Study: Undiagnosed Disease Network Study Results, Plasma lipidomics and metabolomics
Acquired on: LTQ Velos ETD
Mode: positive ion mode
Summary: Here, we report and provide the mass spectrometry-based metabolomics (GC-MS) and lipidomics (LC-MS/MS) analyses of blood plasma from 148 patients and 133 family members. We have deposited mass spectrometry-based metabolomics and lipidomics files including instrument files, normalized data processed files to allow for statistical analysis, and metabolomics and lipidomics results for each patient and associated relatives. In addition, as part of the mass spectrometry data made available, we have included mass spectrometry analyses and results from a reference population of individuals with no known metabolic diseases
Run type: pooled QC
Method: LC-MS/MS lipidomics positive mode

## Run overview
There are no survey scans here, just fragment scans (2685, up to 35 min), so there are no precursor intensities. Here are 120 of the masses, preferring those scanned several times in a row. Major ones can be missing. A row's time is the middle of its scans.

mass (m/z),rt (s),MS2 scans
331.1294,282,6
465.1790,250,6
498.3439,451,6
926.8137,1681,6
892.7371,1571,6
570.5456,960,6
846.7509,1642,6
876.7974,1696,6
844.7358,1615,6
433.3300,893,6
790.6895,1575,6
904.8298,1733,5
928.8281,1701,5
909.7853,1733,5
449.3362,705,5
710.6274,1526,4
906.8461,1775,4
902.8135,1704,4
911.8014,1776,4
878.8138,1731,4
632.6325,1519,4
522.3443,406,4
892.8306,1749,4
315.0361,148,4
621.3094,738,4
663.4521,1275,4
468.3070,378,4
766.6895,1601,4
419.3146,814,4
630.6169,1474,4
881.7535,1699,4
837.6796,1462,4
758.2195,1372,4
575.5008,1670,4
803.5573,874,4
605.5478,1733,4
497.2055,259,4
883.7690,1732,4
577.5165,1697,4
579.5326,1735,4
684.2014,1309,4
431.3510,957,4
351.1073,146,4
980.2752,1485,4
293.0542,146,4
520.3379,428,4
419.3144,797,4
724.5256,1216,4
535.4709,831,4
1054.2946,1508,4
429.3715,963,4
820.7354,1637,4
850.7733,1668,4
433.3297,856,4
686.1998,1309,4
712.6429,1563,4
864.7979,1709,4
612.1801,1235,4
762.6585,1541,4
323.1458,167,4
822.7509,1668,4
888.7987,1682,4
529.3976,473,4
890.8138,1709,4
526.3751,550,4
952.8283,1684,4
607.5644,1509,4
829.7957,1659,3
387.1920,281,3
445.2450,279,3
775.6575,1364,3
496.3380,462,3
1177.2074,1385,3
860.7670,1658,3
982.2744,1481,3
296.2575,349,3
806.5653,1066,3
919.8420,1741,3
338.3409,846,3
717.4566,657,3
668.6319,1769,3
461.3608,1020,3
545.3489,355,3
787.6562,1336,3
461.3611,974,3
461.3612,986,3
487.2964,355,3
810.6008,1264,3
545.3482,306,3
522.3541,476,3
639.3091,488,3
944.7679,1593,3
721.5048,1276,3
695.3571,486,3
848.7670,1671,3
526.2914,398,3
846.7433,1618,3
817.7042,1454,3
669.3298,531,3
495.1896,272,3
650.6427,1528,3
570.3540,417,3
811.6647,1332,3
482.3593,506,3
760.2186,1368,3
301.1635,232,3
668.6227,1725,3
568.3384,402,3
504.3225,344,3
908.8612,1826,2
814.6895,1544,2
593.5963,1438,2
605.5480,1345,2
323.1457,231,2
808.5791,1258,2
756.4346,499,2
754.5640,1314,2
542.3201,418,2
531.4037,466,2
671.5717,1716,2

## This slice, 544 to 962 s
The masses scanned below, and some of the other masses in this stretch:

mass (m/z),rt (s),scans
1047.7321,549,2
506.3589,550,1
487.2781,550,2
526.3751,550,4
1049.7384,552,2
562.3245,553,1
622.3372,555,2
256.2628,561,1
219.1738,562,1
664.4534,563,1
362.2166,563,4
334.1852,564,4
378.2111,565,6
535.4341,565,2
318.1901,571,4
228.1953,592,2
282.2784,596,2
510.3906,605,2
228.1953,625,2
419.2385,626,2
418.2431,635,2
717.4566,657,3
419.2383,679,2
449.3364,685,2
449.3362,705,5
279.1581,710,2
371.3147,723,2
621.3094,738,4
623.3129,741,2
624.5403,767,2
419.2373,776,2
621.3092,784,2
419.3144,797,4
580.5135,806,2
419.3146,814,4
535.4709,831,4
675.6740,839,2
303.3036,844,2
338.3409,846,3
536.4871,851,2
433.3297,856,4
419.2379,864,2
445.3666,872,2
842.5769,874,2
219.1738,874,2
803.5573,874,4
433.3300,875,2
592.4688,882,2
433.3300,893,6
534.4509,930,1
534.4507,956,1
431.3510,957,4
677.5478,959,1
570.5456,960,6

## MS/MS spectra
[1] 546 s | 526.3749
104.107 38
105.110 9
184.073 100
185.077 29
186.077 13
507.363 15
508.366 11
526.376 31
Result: Tentative composition C26H55NO7P+. The selected precursor is its M+2 isotope peak. Confidence 0.78.

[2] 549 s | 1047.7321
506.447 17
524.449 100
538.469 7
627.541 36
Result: The ion is C52H109N2O14P2+. A better scan would help confirm this. Much of the strong signal is not assigned to this ion.

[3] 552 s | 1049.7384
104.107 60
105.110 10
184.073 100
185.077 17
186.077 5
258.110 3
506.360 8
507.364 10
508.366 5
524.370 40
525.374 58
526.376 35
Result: The ion is C52H109N2O14P2+. The selected precursor is its M+2 isotope peak. Confidence 0.95.

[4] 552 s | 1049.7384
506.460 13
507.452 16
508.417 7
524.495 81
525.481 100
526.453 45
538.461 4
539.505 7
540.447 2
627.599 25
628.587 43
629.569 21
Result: The ion is C52H109N2O14P2+. The selected precursor is its M+2 isotope peak.

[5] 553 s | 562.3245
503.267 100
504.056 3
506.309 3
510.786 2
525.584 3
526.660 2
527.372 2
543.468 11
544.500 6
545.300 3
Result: The ion is C26H54KNO7P+. A better scan would help confirm this. Much of the strong signal is not assigned to this ion.

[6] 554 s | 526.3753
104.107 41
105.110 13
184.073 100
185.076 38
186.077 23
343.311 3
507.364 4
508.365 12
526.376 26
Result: Tentative composition C26H55NO7P+. The selected precursor is its M+2 isotope peak. Confidence 0.84.

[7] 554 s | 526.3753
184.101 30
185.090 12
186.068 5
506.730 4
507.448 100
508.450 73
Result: Tentative composition C26H55NO7P+. The selected precursor is its M+2 isotope peak.

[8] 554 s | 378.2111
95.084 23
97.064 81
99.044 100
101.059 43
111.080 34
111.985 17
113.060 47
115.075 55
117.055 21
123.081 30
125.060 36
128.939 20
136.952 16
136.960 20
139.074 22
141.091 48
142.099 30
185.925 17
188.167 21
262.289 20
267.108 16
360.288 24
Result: Tentative composition C17H32NO8+. This spectrum alone may not be enough to confirm it. Confidence 0.64.
Assigned peaks:
- 141.091 = C8H13O2+
- 125.060 = C7H9O2+
- 123.081 = C8H11O+
- 115.075 = C6H11O2+
- 113.060 = C6H9O2+
- 111.080 = C7H11O+
- 101.059 = C5H9O2+
- 99.044 = C5H7O2+
- 97.064 = C6H9O+
- 95.084 = C7H11+

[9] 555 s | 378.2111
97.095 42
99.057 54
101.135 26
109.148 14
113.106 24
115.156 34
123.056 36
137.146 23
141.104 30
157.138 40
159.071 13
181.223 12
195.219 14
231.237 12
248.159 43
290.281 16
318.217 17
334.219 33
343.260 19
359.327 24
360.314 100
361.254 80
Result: Small ions: 113.106 C6H13N2+.

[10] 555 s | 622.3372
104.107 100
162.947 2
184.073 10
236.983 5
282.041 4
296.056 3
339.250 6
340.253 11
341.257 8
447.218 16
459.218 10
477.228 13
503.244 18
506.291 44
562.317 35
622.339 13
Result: Mass differences fit C2H4O2 to 562.317. Small ions: 104.107 C5H14NO+. Commonly read as 104.107 (choline), though other structures fit.

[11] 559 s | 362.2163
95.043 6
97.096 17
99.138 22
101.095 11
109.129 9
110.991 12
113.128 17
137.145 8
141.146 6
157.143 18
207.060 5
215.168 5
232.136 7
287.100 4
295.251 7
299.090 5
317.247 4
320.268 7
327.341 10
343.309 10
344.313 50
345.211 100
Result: The ion is C17H32NO7+. A better scan would help confirm this.

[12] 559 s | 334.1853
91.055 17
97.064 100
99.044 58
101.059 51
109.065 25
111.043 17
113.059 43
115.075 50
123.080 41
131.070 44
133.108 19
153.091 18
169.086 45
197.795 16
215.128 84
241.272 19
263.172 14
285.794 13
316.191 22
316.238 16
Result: Tentative composition C15H28NO7+. This spectrum alone may not be enough to confirm it. Confidence 0.81.
Assigned peaks:
- 215.128 = C11H19O4+
- 169.086 = C9H13O3+
- 153.091 = C9H13O2+
- 131.070 = C6H11O3+
- 123.080 = C8H11O+
- 115.075 = C6H11O2+
- 113.059 = C6H9O2+
- 111.043 = C6H7O2+
- 109.065 = C7H9O+
- 101.059 = C5H9O2+
- 99.044 = C5H7O2+
- 97.064 = C6H9O+

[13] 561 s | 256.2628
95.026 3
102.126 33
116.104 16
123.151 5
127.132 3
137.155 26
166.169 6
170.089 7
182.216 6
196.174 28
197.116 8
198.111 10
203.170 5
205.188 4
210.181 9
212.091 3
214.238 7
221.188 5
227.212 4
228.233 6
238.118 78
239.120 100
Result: Tentative composition C16H34NO+. A better scan would help confirm this.

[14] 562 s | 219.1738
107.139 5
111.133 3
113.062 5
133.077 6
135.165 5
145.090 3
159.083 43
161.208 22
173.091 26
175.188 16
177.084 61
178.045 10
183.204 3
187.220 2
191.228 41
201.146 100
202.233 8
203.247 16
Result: The ion is C15H23O+. A better scan would help confirm this. Much of the strong signal is not assigned to this ion.

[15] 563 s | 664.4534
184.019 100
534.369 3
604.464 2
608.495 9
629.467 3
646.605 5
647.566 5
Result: Tentative composition C34H67NO9P+. A better scan would help confirm this. Much of the strong signal is not assigned to this ion.

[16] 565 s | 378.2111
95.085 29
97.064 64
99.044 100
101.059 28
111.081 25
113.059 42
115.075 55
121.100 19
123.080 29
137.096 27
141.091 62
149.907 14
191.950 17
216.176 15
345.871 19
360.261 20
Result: Tentative composition C17H32NO8+. This spectrum alone may not be enough to confirm it. Confidence 0.65.
Assigned peaks:
- 141.091 = C8H13O2+
- 137.096 = C9H13O+
- 123.080 = C8H11O+
- 121.100 = C9H13+
- 115.075 = C6H11O2+
- 113.059 = C6H9O2+
- 111.081 = C7H11O+
- 101.059 = C5H9O2+
- 99.044 = C5H7O2+
- 97.064 = C6H9O+
- 95.085 = C7H11+

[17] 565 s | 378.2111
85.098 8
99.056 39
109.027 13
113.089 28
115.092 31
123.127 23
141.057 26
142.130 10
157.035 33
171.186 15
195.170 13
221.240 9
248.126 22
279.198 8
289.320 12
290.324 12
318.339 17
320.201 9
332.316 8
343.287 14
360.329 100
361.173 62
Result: Small ions: 171.186 C10H23N2+, 99.056 C4H7N2O+.

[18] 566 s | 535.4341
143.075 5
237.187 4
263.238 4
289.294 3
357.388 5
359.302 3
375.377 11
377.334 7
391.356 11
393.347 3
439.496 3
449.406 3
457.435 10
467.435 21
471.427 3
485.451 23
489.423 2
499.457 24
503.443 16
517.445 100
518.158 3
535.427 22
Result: Tentative composition C33H59O5+. A better scan would help confirm this. Much of the strong signal is not assigned to this ion.

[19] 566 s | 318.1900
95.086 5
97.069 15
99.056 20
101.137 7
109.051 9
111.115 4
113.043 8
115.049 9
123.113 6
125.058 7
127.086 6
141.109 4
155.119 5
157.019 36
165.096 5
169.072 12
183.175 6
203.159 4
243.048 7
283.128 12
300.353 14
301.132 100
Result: Tentative composition C15H28NO6+. A better scan would help confirm this. Much of the strong signal is not assigned to this ion.

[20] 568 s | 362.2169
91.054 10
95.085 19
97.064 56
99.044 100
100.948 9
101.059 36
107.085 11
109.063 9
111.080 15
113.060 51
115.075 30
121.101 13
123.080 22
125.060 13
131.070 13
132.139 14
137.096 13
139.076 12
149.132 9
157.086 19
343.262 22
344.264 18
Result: C17H32NO7+; most likely C17H28O7 as [M+NH4]+. No structure assigned. Confidence 0.77.
Assigned peaks:
- 157.086 = C8H13O3+
- 149.132 = C11H17+
- 139.076 = C8H11O2+
- 137.096 = C9H13O+
- 131.070 = C6H11O3+
- 125.060 = C7H9O2+
- 123.080 = C8H11O+
- 121.101 = C9H13+
- 115.075 = C6H11O2+
- 113.060 = C6H9O2+
- 111.080 = C7H11O+
- 107.085 = C8H11+
- 101.059 = C5H9O2+
- 99.044 = C5H7O2+
- 97.064 = C6H9O+
- 95.085 = C7H11+
- 91.054 = C7H7+

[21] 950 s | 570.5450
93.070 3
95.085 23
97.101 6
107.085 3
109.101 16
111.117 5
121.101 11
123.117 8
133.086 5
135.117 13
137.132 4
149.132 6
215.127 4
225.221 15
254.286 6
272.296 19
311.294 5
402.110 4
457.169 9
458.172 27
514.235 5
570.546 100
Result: Small ions: 149.132 C11H17+, 137.132 C10H17+, 135.117 C10H15+, 133.086 C6H13O3+, 123.117 C9H15+, 121.101 C9H13+, 111.117 C8H15+, 109.101 C8H13+, 107.085 C8H11+, 97.101 C7H13+, 95.085 C7H11+, 93.070 C7H9+. Commonly read as 133.086 (polyethylene glycol unit), though other structures fit.

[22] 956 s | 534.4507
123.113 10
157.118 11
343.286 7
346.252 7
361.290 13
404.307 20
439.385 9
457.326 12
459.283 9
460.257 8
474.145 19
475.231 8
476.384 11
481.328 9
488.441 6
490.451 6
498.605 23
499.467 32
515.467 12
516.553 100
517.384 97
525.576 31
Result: Tentative composition C33H60NO4+. Much of the strong signal is not assigned to this ion.

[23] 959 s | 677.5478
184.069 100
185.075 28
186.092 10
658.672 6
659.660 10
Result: Tentative composition C37H76N2O6P+. The selected precursor is its M+2 isotope peak.

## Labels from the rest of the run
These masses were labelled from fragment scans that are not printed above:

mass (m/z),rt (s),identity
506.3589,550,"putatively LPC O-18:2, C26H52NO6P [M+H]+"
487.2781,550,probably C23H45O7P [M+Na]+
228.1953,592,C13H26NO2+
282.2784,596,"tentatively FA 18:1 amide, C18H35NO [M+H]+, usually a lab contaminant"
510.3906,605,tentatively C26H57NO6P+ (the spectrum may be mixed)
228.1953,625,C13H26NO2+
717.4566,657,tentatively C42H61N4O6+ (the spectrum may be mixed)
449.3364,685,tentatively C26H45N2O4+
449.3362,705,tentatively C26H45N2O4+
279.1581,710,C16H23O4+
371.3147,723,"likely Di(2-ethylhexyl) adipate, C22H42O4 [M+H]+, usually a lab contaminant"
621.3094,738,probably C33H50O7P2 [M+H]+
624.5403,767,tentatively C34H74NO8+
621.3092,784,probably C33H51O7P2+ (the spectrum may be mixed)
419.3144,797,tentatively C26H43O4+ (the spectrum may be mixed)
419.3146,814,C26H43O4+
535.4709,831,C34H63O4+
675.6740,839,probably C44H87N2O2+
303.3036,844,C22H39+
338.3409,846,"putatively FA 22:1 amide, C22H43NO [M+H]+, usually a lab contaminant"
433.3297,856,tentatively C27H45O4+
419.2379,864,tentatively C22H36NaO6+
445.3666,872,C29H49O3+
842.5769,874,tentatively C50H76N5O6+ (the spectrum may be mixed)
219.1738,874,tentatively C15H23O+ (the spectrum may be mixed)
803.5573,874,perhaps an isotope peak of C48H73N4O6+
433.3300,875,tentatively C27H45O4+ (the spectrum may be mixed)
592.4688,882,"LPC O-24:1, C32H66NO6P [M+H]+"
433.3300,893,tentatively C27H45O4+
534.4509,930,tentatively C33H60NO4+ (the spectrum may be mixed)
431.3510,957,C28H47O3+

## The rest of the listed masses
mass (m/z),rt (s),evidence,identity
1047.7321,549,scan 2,probably C52H109N2O14P2+ (the spectrum may be mixed)
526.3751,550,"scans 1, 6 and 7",perhaps an isotope peak of C26H55NO7P+
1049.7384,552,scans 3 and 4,perhaps an isotope peak of C52H109N2O14P2+
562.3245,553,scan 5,probably C26H54KNO7P+ (the spectrum may be mixed)
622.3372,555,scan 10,not assigned
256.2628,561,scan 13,tentatively C16H34NO+
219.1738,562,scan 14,probably C15H23O+ (the spectrum may be mixed)
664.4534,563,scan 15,tentatively C34H67NO9P+ (the spectrum may be mixed)
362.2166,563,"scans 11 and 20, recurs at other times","probably C17H28O7 [M+NH4]+ (perhaps background, or a peak's tail)"
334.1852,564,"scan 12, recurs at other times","tentatively C15H28NO7+ (perhaps background, or a peak's tail)"
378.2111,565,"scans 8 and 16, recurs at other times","tentatively C17H32NO8+ (perhaps background, or a peak's tail)"
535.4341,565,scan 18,tentatively C33H59O5+ (the spectrum may be mixed)
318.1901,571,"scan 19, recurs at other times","tentatively C15H28NO6+ (the spectrum may be mixed) (perhaps background, or a peak's tail)"
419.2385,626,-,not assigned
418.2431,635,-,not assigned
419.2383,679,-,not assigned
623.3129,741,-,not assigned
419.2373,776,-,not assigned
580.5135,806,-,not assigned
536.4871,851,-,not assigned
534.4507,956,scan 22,tentatively C33H60NO4+ (the spectrum may be mixed)
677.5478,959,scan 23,perhaps an isotope peak of C37H76N2O6P+
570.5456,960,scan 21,not assigned